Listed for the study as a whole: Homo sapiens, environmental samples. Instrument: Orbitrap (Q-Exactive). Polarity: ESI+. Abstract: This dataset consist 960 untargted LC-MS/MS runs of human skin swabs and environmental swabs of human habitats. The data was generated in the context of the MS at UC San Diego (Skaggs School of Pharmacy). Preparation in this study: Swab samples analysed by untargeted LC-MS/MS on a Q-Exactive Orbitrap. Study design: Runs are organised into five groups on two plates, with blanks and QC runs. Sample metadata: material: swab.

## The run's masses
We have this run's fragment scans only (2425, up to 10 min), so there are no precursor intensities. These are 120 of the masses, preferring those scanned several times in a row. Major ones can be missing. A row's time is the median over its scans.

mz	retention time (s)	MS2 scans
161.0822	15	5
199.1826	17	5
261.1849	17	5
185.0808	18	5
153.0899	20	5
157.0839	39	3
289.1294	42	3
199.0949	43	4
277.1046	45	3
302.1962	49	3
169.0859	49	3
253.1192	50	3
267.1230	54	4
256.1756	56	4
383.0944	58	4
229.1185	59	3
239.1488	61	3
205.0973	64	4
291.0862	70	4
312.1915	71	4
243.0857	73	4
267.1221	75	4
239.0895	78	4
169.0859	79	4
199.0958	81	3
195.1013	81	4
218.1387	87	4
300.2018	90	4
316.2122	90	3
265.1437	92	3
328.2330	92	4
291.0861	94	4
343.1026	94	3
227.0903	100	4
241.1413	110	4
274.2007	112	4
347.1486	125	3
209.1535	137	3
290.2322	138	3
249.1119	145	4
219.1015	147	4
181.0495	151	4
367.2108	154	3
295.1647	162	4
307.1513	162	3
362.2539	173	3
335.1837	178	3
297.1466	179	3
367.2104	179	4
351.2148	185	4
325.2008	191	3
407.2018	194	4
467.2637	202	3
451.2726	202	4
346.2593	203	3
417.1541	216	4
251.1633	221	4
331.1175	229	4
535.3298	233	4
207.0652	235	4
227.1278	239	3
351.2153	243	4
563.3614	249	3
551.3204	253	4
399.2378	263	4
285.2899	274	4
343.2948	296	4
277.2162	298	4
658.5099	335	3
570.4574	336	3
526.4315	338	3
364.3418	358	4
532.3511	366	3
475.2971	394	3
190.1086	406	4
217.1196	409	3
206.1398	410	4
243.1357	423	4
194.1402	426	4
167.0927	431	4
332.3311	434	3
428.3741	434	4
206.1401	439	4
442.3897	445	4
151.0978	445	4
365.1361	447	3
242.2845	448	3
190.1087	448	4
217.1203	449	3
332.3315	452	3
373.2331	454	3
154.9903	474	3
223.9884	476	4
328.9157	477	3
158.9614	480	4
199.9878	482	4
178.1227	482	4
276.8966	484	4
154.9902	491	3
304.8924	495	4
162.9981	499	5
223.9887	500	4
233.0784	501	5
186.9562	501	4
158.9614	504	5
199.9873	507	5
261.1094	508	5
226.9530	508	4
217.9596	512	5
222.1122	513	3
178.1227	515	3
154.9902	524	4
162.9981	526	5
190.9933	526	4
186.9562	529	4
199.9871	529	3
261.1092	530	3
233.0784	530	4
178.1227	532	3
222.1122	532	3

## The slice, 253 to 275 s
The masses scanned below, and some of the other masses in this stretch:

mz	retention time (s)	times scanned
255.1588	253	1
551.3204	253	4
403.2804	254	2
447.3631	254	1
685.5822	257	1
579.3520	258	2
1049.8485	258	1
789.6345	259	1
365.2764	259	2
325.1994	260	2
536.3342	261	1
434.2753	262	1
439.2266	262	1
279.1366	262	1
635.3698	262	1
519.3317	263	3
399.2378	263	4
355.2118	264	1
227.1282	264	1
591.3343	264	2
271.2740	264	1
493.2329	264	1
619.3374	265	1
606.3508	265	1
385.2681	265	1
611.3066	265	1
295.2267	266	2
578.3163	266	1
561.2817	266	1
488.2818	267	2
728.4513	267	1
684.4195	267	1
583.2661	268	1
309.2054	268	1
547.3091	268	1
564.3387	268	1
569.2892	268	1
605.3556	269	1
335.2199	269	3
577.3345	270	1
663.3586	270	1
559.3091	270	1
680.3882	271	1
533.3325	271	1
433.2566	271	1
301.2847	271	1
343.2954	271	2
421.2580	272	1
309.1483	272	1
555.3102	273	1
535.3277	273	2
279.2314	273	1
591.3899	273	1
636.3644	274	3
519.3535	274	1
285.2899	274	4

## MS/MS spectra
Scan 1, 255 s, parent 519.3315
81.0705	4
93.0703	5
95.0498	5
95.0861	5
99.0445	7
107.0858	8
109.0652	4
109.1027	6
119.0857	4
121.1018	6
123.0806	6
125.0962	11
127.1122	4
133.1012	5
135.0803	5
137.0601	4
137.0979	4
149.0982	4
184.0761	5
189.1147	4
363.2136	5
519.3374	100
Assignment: Low-mass fragments fit 137.0601 C8H9O2+, 135.0803 C9H11O+, 133.1012 C10H13+, 127.1122 C8H15O+, 121.1018 C9H13+, 119.0857 C9H11+, 109.0652 C7H9O+, 107.0858 C8H11+, 99.0445 C5H7O2+, 95.0861 C7H11+, 95.0498 C6H7O+, 93.0703 C7H9+, 81.0705 C6H9+. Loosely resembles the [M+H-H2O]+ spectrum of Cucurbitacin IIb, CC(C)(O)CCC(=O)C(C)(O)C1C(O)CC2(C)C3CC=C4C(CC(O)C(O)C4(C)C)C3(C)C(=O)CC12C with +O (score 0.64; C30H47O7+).

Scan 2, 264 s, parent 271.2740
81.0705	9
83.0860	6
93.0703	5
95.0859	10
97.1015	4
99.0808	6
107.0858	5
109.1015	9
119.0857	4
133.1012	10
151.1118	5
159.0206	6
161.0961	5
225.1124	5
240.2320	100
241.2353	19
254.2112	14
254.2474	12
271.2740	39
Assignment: C16H35N2O+; most likely C16H34N2O as [M+H]+. No structure assigned. (p = 0.97).
Peak formulas, by exact mass: 271.2740: precursor; 254.2474: C16H32NO+ loss of NH3; 240.2320: C15H30NO+ loss of CH5N; 133.1012: C10H13+; 119.0857: C9H11+; 109.1015: C8H13+; 107.0858: C8H11+; 99.0808: C6H11O+; 97.1015: C7H13+; 95.0859: C7H11+; 93.0703: C7H9+; 83.0860: C6H11+; 81.0705: C6H9+
Candidates for C16H34N2O [M+H]+, with the chance of each: N-[3-(methylamino)propyl]dodecanamide, CCCCCCCCCCCC(=O)NCCCNC 0.25; not listed 0.75

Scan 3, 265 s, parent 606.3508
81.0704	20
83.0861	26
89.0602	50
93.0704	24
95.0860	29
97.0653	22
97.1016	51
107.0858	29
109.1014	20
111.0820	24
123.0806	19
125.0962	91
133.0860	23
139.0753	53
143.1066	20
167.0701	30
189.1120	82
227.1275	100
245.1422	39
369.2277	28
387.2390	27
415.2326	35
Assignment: Ion formula probably C29H52NO12+. (p = 0.81).
Peak formulas, by exact mass: 415.2326: C21H35O8+; 387.2390: C20H35O7+; 369.2277: C20H33O6+; 245.1422: C15H19NO2+•; 227.1275: C12H19O4+; 189.1120: C9H17O4+; 167.0701: C9H11O3+; 143.1066: C8H15O2+; 139.0753: C8H11O2+; 133.0860: C6H13O3+; 109.1014: C8H13+; 107.0858: C8H11+; 97.1016: C7H13+; 97.0653: C6H9O+; 95.0860: C7H11+; 93.0704: C7H9+; 89.0602: C4H9O2+; 83.0861: C6H11+; 81.0704: C6H9+

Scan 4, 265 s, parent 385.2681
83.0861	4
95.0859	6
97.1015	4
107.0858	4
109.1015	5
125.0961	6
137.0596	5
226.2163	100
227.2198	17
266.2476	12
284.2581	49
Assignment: Low-mass fragments fit 109.1015 C8H13+, 95.0859 C7H11+. Tentative formulas, best first: C20H37N2O5+ 0.13.

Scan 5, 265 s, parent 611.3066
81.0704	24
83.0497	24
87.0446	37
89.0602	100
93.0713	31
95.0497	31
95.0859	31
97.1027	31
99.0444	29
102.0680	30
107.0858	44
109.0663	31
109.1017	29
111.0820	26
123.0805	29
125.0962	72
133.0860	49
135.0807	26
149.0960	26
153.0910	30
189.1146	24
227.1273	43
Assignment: Ion formula probably C29H48NaO12+.
Peak formulas, by exact mass: 227.1273: C12H19O4+; 153.0910: C9H13O2+; 149.0960: C10H13O+; 135.0807: C9H11O+; 133.0860: C6H13O3+; 109.1017: C8H13+; 107.0858: C8H11+; 99.0444: C5H7O2+; 95.0859: C7H11+; 95.0497: C6H7O+; 89.0602: C4H9O2+; 87.0446: C4H7O2+; 83.0497: C5H7O+; 81.0704: C6H9+

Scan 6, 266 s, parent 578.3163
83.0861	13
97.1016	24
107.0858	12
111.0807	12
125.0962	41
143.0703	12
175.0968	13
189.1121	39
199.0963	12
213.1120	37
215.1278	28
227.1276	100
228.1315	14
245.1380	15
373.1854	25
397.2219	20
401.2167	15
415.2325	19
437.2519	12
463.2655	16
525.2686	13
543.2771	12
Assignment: Ion formula probably C27H48NO12+.
Peak formulas, by exact mass: 525.2686: C27H41O10+ loss of 2 H2O + NH3; 437.2519: C24H37O7+; 415.2325: C21H35O8+; 401.2167: C20H33O8+; 397.2219: C21H33O7+; 373.1854: C18H29O8+; 245.1380: C12H21O5+; 227.1276: C12H19O4+; 215.1278: C11H19O4+; 213.1120: C11H17O4+; 199.0963: C10H15O4+; 189.1121: C9H17O4+; 175.0968: C8H15O4+; 143.0703: C7H11O3+; 111.0807: C7H11O+; 107.0858: C8H11+; 97.1016: C7H13+; 83.0861: C6H11+

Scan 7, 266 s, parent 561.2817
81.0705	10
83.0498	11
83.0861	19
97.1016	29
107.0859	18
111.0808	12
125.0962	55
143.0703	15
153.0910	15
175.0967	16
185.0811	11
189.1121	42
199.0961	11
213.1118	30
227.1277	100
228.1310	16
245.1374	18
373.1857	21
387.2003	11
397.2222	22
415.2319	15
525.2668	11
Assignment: Tentative formulas, best first: C27H46O10P+ 0.70; C29H41N2O9+ 0.08. Assuming C27H46O10P+: assigned ions: 397.2222 C21H33O7+, 245.1374 C12H21O5+, 227.1277 C12H19O4+, 213.1118 C11H17O4+, 199.0961 C10H15O4+, 189.1121 C9H17O4+, 185.0811 C9H13O4+, 175.0967 C8H15O4+, 153.0910 C9H13O2+, 143.0703 C7H11O3+, 111.0808 C7H11O+, 107.0859 C8H11+, 97.1016 C7H13+, 83.0861 C6H11+, 83.0498 C5H7O+, 81.0705 C6H9+.

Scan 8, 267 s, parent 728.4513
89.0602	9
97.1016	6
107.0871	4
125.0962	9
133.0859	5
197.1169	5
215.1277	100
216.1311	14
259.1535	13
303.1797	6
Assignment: Low-mass fragments fit 133.0859 C6H13O3+, 97.1016 C7H13+, 89.0602 C4H9O2+.

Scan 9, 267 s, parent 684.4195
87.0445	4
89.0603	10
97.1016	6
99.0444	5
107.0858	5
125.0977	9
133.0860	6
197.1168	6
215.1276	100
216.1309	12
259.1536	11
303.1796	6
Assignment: Low-mass fragments fit 133.0860 C6H13O3+, 99.0444 C5H7O2+, 97.1016 C7H13+, 89.0603 C4H9O2+.

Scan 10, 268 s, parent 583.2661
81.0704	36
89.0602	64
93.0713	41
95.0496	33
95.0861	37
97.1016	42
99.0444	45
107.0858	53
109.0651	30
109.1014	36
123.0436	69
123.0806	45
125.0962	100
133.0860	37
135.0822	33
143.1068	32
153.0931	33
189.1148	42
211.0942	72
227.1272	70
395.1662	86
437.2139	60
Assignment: Low-mass fragments fit 143.1068 C8H15O2+, 133.0860 C6H13O3+, 109.1014 C8H13+, 109.0651 C7H9O+, 107.0858 C8H11+, 99.0444 C5H7O2+, 97.1016 C7H13+, 95.0861 C7H11+, 95.0496 C6H7O+, 89.0602 C4H9O2+, 81.0704 C6H9+.

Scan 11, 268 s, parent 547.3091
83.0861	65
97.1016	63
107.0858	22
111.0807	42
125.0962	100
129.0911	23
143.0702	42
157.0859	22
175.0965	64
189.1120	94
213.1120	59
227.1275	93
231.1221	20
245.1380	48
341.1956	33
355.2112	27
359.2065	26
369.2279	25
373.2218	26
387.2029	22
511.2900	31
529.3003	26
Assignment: Ion formula probably C27H47O11+.
Peak formulas, by exact mass: 529.3003: C27H45O10+ loss of H2O; 511.2900: C27H43O9+ loss of 2 H2O; 387.2029: C19H31O8+; 373.2218: C19H33O7+; 369.2279: C20H33O6+; 359.2065: C18H31O7+; 355.2112: C19H31O6+; 341.1956: C18H29O6+; 245.1380: C12H21O5+; 231.1221: C11H19O5+; 227.1275: C12H19O4+; 213.1120: C11H17O4+; 189.1120: C9H17O4+; 175.0965: C8H15O4+; 157.0859: C8H13O3+; 143.0702: C7H11O3+; 129.0911: C7H13O2+; 111.0807: C7H11O+; 107.0858: C8H11+; 97.1016: C7H13+; 83.0861: C6H11+

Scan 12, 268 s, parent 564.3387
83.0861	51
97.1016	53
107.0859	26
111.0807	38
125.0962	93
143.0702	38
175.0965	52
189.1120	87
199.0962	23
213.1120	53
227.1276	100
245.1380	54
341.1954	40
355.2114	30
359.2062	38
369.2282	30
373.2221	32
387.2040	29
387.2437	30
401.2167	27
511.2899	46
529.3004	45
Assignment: Ion formula probably C27H50NO11+.
Peak formulas, by exact mass: 529.3004: C27H45O10+ loss of H2O + NH3; 511.2899: C27H43O9+ loss of 2 H2O + NH3; 401.2167: C20H33O8+; 373.2221: C19H33O7+; 369.2282: C20H33O6+; 359.2062: C18H31O7+; 355.2114: C19H31O6+; 341.1954: C18H29O6+; 245.1380: C12H21O5+; 227.1276: C12H19O4+; 213.1120: C11H17O4+; 199.0962: C10H15O4+; 189.1120: C9H17O4+; 175.0965: C8H15O4+; 143.0702: C7H11O3+; 111.0807: C7H11O+; 107.0859: C8H11+; 97.1016: C7H13+; 83.0861: C6H11+

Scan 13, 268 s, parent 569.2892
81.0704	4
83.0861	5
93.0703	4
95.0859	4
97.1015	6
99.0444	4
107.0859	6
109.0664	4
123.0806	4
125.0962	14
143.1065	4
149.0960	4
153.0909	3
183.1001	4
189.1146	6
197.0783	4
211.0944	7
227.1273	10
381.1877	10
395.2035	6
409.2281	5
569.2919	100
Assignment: Low-mass fragments fit 149.0960 C10H13O+, 143.1065 C8H15O2+, 107.0859 C8H11+, 99.0444 C5H7O2+, 97.1015 C7H13+, 95.0859 C7H11+, 93.0703 C7H9+, 83.0861 C6H11+, 81.0704 C6H9+.

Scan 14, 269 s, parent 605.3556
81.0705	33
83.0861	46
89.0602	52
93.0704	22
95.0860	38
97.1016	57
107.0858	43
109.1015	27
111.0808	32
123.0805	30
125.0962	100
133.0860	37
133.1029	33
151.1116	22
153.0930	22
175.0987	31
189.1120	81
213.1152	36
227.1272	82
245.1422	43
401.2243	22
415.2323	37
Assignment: C30H53O12+; most likely C30H52O12 as [M+H]+. No structure assigned. (p = 0.79).
Peak formulas, by exact mass: 415.2323: C21H35O8+; 227.1272: C12H19O4+; 189.1120: C9H17O4+; 151.1116: C10H15O+; 133.0860: C6H13O3+; 111.0808: C7H11O+; 109.1015: C8H13+; 107.0858: C8H11+; 97.1016: C7H13+; 95.0860: C7H11+; 93.0704: C7H9+; 89.0602: C4H9O2+; 83.0861: C6H11+; 81.0705: C6H9+

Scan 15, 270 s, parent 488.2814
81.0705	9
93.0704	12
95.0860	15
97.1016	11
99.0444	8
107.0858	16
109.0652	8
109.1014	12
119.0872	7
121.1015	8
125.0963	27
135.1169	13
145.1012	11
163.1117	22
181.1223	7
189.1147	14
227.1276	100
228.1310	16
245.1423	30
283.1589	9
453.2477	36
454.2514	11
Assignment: Low-mass fragments fit 163.1117 C11H15O+, 145.1012 C11H13+, 135.1169 C10H15+, 121.1015 C9H13+, 109.1014 C8H13+, 109.0652 C7H9O+, 107.0858 C8H11+, 99.0444 C5H7O2+, 97.1016 C7H13+, 95.0860 C7H11+, 93.0704 C7H9+, 81.0705 C6H9+.

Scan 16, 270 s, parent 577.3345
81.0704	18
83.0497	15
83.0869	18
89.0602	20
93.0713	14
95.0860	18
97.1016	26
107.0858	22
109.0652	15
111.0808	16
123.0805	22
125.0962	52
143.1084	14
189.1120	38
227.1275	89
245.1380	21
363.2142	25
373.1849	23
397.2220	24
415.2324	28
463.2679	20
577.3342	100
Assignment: Low-mass fragments fit 111.0808 C7H11O+, 109.0652 C7H9O+, 107.0858 C8H11+, 97.1016 C7H13+, 95.0860 C7H11+, 89.0602 C4H9O2+, 83.0497 C5H7O+, 81.0704 C6H9+. Tentative formulas, best first: C30H50NaO9+ 0.23.

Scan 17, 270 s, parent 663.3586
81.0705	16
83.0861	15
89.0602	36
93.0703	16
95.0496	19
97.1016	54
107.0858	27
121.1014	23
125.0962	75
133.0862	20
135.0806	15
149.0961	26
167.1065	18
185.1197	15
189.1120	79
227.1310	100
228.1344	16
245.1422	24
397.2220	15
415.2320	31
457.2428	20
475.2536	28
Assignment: C32H55O14+; most likely C32H54O14 as [M+H]+. No structure assigned. (p = 0.89).
Peak formulas, by exact mass: 475.2536: C23H39O10+; 457.2428: C23H37O9+; 415.2320: C21H35O8+; 397.2220: C21H33O7+; 189.1120: C9H17O4+; 167.1065: C10H15O2+; 149.0961: C10H13O+; 135.0806: C9H11O+; 133.0862: C6H13O3+; 121.1014: C9H13+; 107.0858: C8H11+; 97.1016: C7H13+; 95.0496: C6H7O+; 93.0703: C7H9+; 89.0602: C4H9O2+; 83.0861: C6H11+; 81.0705: C6H9+

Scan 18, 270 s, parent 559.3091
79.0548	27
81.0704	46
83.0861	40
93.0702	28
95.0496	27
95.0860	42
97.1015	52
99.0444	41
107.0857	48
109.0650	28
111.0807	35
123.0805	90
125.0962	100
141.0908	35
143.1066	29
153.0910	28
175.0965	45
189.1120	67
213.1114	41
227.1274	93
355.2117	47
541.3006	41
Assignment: Mass differences fit H2O to 541.3006. Low-mass fragments fit 143.1066 C8H15O2+, 111.0807 C7H11O+, 109.0650 C7H9O+, 107.0857 C8H11+, 99.0444 C5H7O2+, 97.1015 C7H13+, 95.0860 C7H11+, 95.0496 C6H7O+, 93.0702 C7H9+, 83.0861 C6H11+, 81.0704 C6H9+, 79.0548 C6H7+. Tentative formulas, best first: C28H47O11+ 0.47; C26H48NaO11+ 0.22; C32H47O6S+ 0.13.

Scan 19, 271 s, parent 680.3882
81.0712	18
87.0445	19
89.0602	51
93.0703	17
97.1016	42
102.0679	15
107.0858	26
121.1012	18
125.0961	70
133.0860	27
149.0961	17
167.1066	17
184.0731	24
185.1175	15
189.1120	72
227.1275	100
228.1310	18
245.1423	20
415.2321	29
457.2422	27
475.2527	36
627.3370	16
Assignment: The ion is C32H58NO14+. (p = 0.97).
Peak formulas, by exact mass: 627.3370: C32H51O12+ loss of 2 H2O + NH3; 475.2527: C23H39O10+; 457.2422: C23H37O9+; 415.2321: C21H35O8+; 245.1423: C15H19NO2+•; 227.1275: C12H19O4+; 189.1120: C9H17O4+; 185.1175: C10H17O3+; 167.1066: C10H15O2+; 149.0961: C10H13O+; 133.0860: C6H13O3+; 121.1012: C9H13+; 107.0858: C8H11+; 97.1016: C7H13+; 93.0703: C7H9+; 89.0602: C4H9O2+; 87.0445: C4H7O2+

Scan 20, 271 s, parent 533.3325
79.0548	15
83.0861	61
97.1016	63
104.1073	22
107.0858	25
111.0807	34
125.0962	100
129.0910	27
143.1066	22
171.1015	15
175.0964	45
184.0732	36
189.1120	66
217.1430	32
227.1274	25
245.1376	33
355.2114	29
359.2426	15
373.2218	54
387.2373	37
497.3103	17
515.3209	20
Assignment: Mass differences fit H2O to 515.3209, 2 H2O to 497.3103. Low-mass fragments fit 171.1015 C9H15O3+, 143.1066 C8H15O2+, 129.0910 C7H13O2+, 111.0807 C7H11O+, 107.0858 C8H11+, 104.1073 C5H14NO+, 97.1016 C7H13+, 83.0861 C6H11+, 79.0548 C6H7+. Tentative formulas, best first: C28H45N4O6+ 0.10.

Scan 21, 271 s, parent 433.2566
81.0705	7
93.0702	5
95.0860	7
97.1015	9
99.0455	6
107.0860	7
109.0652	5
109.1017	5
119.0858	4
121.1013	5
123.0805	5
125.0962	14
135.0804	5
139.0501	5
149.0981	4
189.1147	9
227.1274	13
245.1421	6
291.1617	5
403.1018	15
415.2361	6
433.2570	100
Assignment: Ion formula probably C23H38NaO6+. This ion alone may not settle the call. (p = 0.66).
Peak formulas, by exact mass: 433.2570: precursor; 227.1274: C12H19O4+; 135.0804: C9H11O+; 121.1013: C9H13+; 119.0858: C9H11+; 109.1017: C8H13+; 109.0652: C7H9O+; 107.0860: C8H11+; 97.1015: C7H13+; 95.0860: C7H11+; 93.0702: C7H9+; 81.0705: C6H9+

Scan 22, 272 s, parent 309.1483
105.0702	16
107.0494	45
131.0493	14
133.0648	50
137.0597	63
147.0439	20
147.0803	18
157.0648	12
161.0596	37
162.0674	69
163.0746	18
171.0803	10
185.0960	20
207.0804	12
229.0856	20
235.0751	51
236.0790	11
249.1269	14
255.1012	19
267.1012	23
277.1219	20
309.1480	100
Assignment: The ion is C20H21O3+. (p = 0.98).
Peak formulas, by exact mass: 309.1480: precursor; 277.1219: C19H17O2+ loss of CH4O; 267.1012: C17H15O3+ loss of C3H6; 255.1012: C16H15O3+ loss of C4H6; 249.1269: C18H17O+ loss of C2H4O2; 235.0751: C16H11O2+ loss of C4H10O; 229.0856: C14H13O3+ loss of C6H8; 207.0804: C15H11O+; 185.0960: C13H13O+; 171.0803: C12H11O+; 163.0746: C10H11O2+; 162.0674: C10H10O2+•; 161.0596: C10H9O2+; 157.0648: C11H9O+; 147.0803: C10H11O+; 147.0439: C9H7O2+; 137.0597: C8H9O2+; 133.0648: C9H9O+; 131.0493: C9H7O+; 107.0494: C7H7O+; 105.0702: C8H9+

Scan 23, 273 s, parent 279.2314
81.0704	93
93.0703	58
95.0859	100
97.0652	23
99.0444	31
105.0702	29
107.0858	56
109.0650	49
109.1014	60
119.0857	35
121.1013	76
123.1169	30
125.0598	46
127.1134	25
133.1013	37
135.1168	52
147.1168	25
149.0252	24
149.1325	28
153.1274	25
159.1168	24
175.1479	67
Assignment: The ion is C18H31O2+. (p = 1.00).
Peak formulas, by exact mass: 175.1479: C13H19+; 153.1274: C10H17O+; 149.1325: C11H17+; 147.1168: C11H15+; 135.1168: C10H15+; 133.1013: C10H13+; 125.0598: C7H9O2+; 123.1169: C9H15+; 121.1013: C9H13+; 119.0857: C9H11+; 109.1014: C8H13+; 109.0650: C7H9O+; 107.0858: C8H11+; 105.0702: C8H9+; 99.0444: C5H7O2+; 97.0652: C6H9O+; 95.0859: C7H11+; 93.0703: C7H9+; 81.0704: C6H9+

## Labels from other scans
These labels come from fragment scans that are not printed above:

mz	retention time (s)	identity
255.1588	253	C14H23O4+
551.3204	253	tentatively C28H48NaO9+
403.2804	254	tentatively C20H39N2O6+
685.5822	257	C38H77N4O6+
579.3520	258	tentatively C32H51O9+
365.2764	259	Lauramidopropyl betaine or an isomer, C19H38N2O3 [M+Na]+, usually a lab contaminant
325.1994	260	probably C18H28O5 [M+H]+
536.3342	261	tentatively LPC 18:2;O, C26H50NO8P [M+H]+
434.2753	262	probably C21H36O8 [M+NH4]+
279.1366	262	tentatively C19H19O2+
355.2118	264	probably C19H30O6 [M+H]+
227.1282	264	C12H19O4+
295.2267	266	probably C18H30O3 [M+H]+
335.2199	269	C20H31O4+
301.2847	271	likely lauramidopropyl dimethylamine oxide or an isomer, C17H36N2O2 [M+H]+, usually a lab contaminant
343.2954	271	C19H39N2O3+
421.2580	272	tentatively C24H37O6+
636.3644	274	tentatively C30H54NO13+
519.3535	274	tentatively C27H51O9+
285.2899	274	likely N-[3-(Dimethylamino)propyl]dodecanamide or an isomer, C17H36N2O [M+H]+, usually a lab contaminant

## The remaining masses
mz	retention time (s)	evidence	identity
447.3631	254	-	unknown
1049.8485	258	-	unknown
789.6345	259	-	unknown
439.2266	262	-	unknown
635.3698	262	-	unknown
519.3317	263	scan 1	unknown
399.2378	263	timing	probably [M+H-H2O]+ of the molecule that gives 434.2753 (C21H36O8)
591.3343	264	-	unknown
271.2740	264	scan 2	probably C16H34N2O [M+H]+
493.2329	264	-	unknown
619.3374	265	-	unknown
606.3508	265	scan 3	tentatively C29H52NO12+
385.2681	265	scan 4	unknown
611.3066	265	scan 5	tentatively C29H48NaO12+
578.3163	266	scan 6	tentatively C27H48NO12+
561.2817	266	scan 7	unknown
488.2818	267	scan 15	unknown
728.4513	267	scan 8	unknown
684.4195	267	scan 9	unknown
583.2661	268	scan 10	unknown
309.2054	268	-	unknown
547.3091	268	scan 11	tentatively C27H47O11+
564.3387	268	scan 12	tentatively C27H50NO11+
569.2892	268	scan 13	unknown
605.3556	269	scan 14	probably C30H52O12 [M+H]+
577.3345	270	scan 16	unknown
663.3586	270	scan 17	probably C32H54O14 [M+H]+
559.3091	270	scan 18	unknown
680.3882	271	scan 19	C32H58NO14+
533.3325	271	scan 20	unknown
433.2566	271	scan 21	tentatively C23H38NaO6+
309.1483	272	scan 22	C20H21O3+
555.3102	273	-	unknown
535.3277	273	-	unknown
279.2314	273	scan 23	C18H31O2+
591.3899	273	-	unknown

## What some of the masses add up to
- At 262 s, 2 masses probably come from one molecule, C21H36O8: 434.2753 [M+NH4]+ and 399.2378 [M+H-H2O]+.